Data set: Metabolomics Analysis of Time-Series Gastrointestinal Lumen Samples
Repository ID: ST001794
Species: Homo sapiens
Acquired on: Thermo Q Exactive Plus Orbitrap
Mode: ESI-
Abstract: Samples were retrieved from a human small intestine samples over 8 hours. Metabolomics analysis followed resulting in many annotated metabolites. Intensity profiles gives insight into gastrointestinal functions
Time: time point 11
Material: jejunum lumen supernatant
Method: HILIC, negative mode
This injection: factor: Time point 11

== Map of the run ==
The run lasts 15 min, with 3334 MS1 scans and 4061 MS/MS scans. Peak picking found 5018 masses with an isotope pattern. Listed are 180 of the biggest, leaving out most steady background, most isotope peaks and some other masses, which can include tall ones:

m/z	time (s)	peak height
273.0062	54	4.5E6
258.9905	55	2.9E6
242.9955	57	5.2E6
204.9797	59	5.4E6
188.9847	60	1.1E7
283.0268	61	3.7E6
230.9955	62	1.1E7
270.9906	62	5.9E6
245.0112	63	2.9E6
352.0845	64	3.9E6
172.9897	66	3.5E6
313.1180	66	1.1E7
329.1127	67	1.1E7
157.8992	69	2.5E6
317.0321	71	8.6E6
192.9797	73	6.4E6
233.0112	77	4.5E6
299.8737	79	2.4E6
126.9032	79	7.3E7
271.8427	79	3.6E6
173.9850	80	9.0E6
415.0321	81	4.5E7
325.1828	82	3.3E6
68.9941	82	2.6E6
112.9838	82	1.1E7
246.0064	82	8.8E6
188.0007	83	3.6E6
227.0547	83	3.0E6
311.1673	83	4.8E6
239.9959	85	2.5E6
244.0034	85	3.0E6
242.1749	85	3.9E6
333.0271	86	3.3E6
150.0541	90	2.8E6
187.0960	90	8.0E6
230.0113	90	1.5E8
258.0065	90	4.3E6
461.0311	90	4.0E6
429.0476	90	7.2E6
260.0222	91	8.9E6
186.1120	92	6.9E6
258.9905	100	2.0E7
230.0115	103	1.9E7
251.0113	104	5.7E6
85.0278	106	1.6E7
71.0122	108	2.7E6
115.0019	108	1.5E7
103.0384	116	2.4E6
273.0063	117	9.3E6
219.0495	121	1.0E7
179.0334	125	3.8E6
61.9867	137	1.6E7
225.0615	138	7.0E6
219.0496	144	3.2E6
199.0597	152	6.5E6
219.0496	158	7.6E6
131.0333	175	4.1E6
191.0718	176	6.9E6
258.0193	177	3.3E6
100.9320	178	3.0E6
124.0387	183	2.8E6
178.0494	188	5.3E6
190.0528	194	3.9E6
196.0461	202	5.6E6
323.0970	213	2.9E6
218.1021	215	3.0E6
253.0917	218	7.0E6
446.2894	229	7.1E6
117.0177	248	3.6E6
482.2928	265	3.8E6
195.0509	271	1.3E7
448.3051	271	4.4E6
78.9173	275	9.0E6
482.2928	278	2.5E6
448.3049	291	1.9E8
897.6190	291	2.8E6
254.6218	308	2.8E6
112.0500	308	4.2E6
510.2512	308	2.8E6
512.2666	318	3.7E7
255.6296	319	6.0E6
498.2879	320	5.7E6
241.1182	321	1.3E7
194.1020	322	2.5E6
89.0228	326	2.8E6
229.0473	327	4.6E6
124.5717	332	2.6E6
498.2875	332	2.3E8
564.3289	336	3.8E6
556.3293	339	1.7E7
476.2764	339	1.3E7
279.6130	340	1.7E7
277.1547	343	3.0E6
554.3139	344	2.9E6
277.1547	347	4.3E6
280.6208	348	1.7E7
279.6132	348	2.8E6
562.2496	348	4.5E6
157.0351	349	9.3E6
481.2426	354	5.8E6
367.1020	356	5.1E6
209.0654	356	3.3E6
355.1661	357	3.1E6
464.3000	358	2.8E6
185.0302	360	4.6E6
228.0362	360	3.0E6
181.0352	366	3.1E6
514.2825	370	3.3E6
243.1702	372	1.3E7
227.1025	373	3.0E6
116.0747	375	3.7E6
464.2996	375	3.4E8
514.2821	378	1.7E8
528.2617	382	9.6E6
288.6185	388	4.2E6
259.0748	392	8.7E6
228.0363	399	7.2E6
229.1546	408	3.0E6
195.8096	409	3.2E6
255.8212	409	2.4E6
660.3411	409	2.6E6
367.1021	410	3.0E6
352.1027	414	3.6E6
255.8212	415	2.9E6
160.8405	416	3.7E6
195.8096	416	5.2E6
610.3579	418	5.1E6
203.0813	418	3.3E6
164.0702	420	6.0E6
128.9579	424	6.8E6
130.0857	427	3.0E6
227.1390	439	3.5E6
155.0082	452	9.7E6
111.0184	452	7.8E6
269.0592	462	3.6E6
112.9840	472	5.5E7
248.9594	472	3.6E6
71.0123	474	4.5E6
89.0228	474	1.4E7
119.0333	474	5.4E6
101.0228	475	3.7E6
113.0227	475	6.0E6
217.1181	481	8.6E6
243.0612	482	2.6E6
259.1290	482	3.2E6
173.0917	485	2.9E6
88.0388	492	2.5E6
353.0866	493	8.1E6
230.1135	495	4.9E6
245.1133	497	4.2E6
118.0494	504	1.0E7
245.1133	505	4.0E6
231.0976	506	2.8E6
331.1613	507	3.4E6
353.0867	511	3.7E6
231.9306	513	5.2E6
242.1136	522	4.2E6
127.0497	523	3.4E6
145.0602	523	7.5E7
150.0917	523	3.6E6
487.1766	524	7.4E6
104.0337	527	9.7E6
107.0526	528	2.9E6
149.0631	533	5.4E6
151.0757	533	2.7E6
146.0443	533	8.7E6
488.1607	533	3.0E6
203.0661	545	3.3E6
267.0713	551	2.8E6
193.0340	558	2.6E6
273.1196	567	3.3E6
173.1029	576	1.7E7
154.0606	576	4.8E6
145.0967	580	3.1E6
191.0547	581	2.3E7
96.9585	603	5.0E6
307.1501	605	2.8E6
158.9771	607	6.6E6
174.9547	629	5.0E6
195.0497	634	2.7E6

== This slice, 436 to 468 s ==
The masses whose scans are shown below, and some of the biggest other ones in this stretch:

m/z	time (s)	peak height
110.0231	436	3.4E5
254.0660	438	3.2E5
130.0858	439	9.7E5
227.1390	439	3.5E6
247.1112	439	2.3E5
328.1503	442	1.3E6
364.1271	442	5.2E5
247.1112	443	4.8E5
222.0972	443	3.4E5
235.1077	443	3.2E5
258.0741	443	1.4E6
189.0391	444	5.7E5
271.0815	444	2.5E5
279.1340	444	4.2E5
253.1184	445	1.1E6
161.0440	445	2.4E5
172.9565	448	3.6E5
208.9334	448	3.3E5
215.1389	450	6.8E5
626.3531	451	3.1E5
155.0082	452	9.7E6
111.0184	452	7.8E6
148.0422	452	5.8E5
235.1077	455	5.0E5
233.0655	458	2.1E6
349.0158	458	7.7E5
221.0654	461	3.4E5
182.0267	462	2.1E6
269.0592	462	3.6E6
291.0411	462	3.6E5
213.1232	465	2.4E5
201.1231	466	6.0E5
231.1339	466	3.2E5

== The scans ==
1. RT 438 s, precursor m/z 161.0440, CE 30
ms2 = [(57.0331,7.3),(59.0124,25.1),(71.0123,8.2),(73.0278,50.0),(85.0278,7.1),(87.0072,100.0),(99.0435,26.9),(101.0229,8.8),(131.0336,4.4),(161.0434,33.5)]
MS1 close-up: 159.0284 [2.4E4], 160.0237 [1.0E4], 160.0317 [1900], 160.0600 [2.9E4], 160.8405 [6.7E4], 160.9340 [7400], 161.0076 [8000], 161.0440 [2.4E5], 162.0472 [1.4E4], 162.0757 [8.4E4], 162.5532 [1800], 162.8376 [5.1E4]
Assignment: The ion is C6H9O5-.
Assigned peaks: 57.0331 C3H5O- | 59.0124 C2H3O2- | 71.0123 C3H3O2- | 73.0278 C3H5O2- | 85.0278 C4H5O2- | 87.0072 C3H3O3- | 99.0435 C5H7O2- | 101.0229 C4H5O3- | 131.0336 C5H7O4- | 161.0434 C6H9O5- precursor

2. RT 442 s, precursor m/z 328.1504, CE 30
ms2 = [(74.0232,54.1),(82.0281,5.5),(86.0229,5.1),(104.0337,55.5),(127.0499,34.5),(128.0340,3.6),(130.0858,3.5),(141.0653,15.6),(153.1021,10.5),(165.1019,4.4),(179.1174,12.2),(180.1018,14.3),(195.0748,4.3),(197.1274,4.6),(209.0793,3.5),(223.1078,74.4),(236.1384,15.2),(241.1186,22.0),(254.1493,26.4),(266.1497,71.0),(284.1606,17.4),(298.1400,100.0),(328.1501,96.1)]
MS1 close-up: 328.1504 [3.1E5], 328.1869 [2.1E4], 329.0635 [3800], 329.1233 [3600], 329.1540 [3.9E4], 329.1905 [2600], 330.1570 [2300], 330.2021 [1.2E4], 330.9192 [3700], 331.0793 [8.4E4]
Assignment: Likely formula C14H23N3O6 ([M-H]-, ion C14H22N3O6-).
Assigned peaks: 74.0232 C2H4NO2- | 82.0281 C4H4NO- | 86.0229 C3H4NO2- | 104.0337 C3H6NO3- | 127.0499 C5H7N2O2- | 141.0653 C6H9N2O2- | 153.1021 C8H13N2O- | 165.1019 C9H13N2O- | 179.1174 C10H15N2O- | 180.1018 C10H14NO2- | 195.0748 C9H11N2O3- | 197.1274 C10H17N2O2- | 223.1078 C11H15N2O3- | 236.1384 C12H18N3O2- | 241.1186 C11H17N2O4- | 254.1493 C12H20N3O3- | 266.1497 C13H20N3O3- | 284.1606 C13H22N3O4- | 298.1400 C13H20N3O5- | 328.1501 C14H22N3O6- precursor

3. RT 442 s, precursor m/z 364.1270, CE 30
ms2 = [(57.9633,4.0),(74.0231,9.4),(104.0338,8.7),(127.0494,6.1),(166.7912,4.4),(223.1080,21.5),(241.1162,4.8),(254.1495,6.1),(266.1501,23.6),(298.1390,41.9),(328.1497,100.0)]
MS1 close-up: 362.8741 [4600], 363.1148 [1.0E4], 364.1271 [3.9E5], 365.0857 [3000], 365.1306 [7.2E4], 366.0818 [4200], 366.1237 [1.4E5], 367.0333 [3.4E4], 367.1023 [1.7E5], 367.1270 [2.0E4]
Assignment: Appears at about the same time as scan 2, and together they fit one molecule, C14H23N3O6, as [M-H]- there and [M+Cl]- here. That would make the ion C14H23ClN3O6-.
Structure candidates for C14H23N3O6 [M+Cl]-, most likely first: CCC(C)C(NC(=O)C1CCC(=O)N1)C(=O)NC(CO)C(=O)O (in silico) 0.09 | CC(C)CC(NC(=O)C1CCC(=O)N1)C(=O)NC(CO)C(=O)O (in silico) 0.06 | something else 0.85
Assigned peaks: 74.0231 C2H4NO2- | 104.0338 C3H6NO3- | 127.0494 C5H7N2O2- | 241.1162 C11H17N2O4- | 254.1495 C12H20N3O3- | 266.1501 C13H20N3O3- | 298.1390 C13H20N3O5- | 328.1497 C14H22N3O6-

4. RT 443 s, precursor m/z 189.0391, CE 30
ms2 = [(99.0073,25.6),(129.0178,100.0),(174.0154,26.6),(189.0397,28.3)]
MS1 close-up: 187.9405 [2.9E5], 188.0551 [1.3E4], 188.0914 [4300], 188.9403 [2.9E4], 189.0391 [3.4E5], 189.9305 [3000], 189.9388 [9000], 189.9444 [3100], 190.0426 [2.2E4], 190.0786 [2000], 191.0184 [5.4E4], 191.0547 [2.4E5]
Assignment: The ion is C7H9O6-.
Assigned peaks: 99.0073 C4H3O3- | 129.0178 C5H5O4- | 174.0154 C6H6O6-• | 189.0397 C7H9O6- precursor

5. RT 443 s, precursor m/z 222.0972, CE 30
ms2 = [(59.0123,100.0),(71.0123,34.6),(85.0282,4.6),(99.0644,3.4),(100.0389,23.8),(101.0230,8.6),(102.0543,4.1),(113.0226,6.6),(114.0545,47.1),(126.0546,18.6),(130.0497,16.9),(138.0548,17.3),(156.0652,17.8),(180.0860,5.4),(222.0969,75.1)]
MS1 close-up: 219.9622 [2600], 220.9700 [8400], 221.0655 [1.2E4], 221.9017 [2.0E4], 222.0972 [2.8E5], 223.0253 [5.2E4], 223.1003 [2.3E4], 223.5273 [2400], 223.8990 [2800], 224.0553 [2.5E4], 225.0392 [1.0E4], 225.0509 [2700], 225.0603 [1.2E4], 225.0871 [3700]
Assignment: The ion is C8H16NO6-. Likely class: Organooxygen compounds.
Assigned peaks: 59.0123 C2H3O2- | 71.0123 C3H3O2- | 85.0282 C4H5O2- | 100.0389 C4H6NO2- | 101.0230 C4H5O3- | 102.0543 C4H8NO2- | 113.0226 C5H5O3- | 114.0545 C5H8NO2- | 126.0546 C6H8NO2- | 130.0497 C5H8NO3- | 138.0548 C7H8NO2- | 156.0652 C7H10NO3- | 180.0860 C6H14NO5- | 222.0969 C8H16NO6- precursor

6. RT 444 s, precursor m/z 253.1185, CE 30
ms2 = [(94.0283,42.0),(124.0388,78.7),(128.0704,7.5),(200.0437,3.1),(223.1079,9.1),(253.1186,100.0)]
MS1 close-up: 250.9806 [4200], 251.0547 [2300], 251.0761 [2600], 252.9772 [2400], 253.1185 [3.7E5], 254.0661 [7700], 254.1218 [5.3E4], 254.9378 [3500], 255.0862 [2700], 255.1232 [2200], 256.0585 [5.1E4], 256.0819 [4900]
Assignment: Likely formula C12H18N2O4 ([M-H]-, ion C12H17N2O4-).
Structure candidates for C12H18N2O4 [M-H]-, most likely first: pyrraline, NC(CCCCn1c(C=O)ccc1CO)C(=O)O 0.23 | Pyridosine, Cc1cc(=O)c(O)cn1CCCCC(N)C(=O)O 0.06 | NC(CCCC[n+]1cc([O-])cc(CO)c1)C(=O)O 0.03 | CCCCC(Nn1c(C=O)ccc1CO)C(=O)O 0.03 | something else 0.65
Assigned peaks: 94.0283 C5H4NO- | 124.0388 C6H6NO2- | 128.0704 C6H10NO2- | 223.1079 C11H15N2O3- | 253.1186 C12H17N2O4- precursor

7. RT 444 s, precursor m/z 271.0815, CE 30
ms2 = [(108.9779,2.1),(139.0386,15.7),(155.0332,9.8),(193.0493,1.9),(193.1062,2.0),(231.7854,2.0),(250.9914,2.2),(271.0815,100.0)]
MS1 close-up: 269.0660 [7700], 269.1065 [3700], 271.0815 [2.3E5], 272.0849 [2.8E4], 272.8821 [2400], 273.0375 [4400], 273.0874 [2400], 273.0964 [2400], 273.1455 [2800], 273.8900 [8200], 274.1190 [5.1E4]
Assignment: Ion formula probably C12H15O7-.
Assigned peaks: 139.0386 C7H7O3- | 155.0332 C7H7O4- | 193.0493 C10H9O4- | 271.0815 C12H15O7- precursor

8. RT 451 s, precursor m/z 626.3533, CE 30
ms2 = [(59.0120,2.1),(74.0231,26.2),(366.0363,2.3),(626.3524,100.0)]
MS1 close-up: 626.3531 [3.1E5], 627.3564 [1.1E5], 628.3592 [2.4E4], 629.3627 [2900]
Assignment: Ion formula probably C32H52NO11-.
Assigned peaks: 59.0120 C2H3O2- | 74.0231 C2H4NO2- | 626.3524 C32H52NO11- precursor

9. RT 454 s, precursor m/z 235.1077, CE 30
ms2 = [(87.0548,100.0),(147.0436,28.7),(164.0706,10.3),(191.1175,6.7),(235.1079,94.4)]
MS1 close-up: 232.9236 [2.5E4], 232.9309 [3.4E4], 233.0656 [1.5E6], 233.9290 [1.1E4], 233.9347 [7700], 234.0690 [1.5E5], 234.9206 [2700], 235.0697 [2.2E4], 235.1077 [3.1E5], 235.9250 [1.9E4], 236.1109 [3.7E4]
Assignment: Putatively Ala-phe (C12H16N2O3, [M-H]-): CC(N)C(=O)NC(Cc1ccccc1)C(=O)O.
Assigned peaks: 87.0548 C3H7N2O- | 147.0436 C9H7O2- from *C(Cc1ccccc1)C(=O)O | 164.0706 C9H10NO2- from *NC(Cc1ccccc1)C(=O)O | 191.1175 C11H15N2O- | 235.1079 C12H15N2O3- precursor

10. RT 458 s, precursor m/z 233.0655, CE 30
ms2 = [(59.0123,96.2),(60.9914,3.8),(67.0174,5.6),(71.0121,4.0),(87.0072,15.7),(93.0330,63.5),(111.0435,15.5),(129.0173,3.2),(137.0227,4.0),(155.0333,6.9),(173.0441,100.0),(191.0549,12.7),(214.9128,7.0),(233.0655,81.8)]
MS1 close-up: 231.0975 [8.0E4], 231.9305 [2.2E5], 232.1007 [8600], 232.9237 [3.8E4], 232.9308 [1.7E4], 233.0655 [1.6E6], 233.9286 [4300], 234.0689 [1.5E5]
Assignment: The ion is C9H13O7-. Likely class: Organooxygen compounds.
Assigned peaks: 59.0123 C2H3O2- | 67.0174 C4H3O- | 87.0072 C3H3O3- | 93.0330 C6H5O- | 111.0435 C6H7O2- | 137.0227 C7H5O3- | 155.0333 C7H7O4- | 173.0441 C7H9O5- | 191.0549 C7H11O6- | 233.0655 C9H13O7- precursor

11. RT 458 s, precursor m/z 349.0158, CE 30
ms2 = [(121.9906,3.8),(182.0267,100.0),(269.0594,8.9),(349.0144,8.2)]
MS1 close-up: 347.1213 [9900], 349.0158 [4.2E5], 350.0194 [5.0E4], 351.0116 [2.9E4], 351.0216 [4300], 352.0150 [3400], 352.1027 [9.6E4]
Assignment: Likely formula C11H14N2O7S2 ([M-H]-, ion C11H13N2O7S2-).
Structure candidates for C11H14N2O7S2 [M-H]-, most likely first: CC(=O)Nc1ccc(OS(=O)(=O)O)c(SCC(N)C(=O)O)c1 (in silico) 0.16 | NC(CSC(Cc1ccc(OS(=O)(=O)O)cc1)=NO)C(=O)O (in silico) 0.03 | something else 0.81
Assigned peaks: 182.0267 C8H8NO2S- | 269.0594 C11H13N2O4S- | 349.0144 C11H13N2O7S2- precursor

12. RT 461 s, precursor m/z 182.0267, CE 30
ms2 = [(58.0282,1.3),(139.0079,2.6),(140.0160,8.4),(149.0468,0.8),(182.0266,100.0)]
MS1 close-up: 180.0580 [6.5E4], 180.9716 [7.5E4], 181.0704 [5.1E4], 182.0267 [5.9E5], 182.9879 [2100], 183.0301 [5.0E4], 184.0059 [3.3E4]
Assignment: Likely formula C8H9NO2S ([M-H]-, ion C8H8NO2S-).
Structure candidates for C8H9NO2S [M-H]-, most likely first: N-(4-hydroxy-3-sulfanylphenyl)acetamide, CC(=O)Nc1ccc(O)c(S)c1 0.19 | N-(3-hydroxy-4-sulfanylphenyl)acetamide, CC(=O)Nc1ccc(S)c(O)c1 (in silico) 0.03 | something else 0.78
Assigned peaks: 58.0282 C2H4NO- | 139.0079 C6H5NOS-• | 140.0160 C6H6NOS- | 182.0266 C8H8NO2S- precursor

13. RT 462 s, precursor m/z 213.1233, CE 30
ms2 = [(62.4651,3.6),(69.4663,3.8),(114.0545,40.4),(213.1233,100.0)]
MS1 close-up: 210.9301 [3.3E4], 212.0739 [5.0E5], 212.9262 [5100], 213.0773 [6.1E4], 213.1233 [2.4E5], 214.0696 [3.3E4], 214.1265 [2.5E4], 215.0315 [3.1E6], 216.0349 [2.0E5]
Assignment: The ion is C10H17N2O3-. This ion alone may not settle the call.
Assigned peaks: 114.0545 C5H8NO2- | 213.1233 C10H17N2O3- precursor

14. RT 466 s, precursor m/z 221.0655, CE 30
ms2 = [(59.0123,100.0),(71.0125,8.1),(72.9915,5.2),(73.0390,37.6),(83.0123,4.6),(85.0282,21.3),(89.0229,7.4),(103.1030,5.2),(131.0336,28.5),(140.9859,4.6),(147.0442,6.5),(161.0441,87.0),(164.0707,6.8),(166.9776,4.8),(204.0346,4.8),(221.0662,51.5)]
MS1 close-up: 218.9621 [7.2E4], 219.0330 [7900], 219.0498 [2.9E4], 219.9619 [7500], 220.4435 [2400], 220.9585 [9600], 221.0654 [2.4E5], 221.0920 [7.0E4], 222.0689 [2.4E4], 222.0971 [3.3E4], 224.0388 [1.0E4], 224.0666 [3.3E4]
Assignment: The ion is C8H13O7-.
Assigned peaks: 59.0123 C2H3O2- | 71.0125 C3H3O2- | 72.9915 C2HO3- | 83.0123 C4H3O2- | 85.0282 C4H5O2- | 89.0229 C3H5O3- | 131.0336 C5H7O4- | 161.0441 C6H9O5- | 221.0662 C8H13O7- precursor

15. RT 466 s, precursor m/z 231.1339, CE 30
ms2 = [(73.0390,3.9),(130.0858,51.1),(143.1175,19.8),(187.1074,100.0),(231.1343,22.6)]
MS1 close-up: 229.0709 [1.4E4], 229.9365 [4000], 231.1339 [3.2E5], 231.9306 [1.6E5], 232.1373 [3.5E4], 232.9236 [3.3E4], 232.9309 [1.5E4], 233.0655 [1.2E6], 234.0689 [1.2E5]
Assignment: Likely formula C10H20N2O4 ([M-H]-, ion C10H19N2O4-).
Assigned peaks: 130.0858 C6H12NO2- | 143.1175 C7H15N2O- | 187.1074 C8H15N2O3- | 231.1343 C10H19N2O4- precursor

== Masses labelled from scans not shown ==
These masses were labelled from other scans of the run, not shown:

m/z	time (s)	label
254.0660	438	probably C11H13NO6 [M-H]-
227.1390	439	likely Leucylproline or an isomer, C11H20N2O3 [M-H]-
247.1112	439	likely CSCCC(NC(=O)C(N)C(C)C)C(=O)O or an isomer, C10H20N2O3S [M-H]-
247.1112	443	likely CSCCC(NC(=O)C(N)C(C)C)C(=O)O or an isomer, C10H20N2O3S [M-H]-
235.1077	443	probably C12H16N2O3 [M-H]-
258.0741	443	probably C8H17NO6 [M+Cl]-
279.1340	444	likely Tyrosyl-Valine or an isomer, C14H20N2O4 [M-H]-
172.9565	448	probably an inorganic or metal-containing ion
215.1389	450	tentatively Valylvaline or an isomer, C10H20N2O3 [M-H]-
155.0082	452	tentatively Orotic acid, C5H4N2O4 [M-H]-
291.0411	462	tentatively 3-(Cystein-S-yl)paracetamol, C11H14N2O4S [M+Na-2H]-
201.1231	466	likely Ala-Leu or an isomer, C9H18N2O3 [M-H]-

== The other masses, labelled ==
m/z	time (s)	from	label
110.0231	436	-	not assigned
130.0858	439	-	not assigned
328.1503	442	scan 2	probably C14H23N3O6 [M-H]-
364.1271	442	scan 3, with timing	probably [M+Cl]- of the molecule that gives 328.1503 (C14H23N3O6)
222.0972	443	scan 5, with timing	probably [M-H]- of the molecule that gives 258.0741 (C8H17NO6)
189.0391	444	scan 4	C7H9O6-
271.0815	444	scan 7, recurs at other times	tentatively C12H15O7- (perhaps background, or a peak's tail)
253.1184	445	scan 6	probably C12H18N2O4 [M-H]-
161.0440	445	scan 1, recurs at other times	C6H9O5- (perhaps background, or a peak's tail)
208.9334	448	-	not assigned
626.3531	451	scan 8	tentatively C32H52NO11-
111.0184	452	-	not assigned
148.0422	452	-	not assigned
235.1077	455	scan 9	putatively Ala-phe, C12H16N2O3 [M-H]-
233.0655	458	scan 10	C9H13O7-
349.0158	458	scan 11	probably C11H14N2O7S2 [M-H]-
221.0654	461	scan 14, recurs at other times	C8H13O7- (perhaps background, or a peak's tail)
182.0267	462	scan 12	probably C8H9NO2S [M-H]-
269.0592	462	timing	probably [M-H]- of the molecule that gives 291.0411 (tentatively 3-(Cystein-S-yl)paracetamol)
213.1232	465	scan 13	probably C10H17N2O3-
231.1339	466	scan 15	probably C10H20N2O4 [M-H]-

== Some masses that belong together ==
- At 442 s, 2 masses probably come from one molecule, C14H23N3O6: 328.1503 [M-H]- and 364.1271 [M+Cl]-.
- At 443 s, 2 masses probably come from one molecule, C8H17NO6: 258.0741 [M+Cl]- and 222.0972 [M-H]-.
- At 462 s, 2 masses probably come from one molecule, tentatively 3-(Cystein-S-yl)paracetamol (C11H14N2O4S): 291.0411 [M+Na-2H]- and 269.0592 [M-H]-.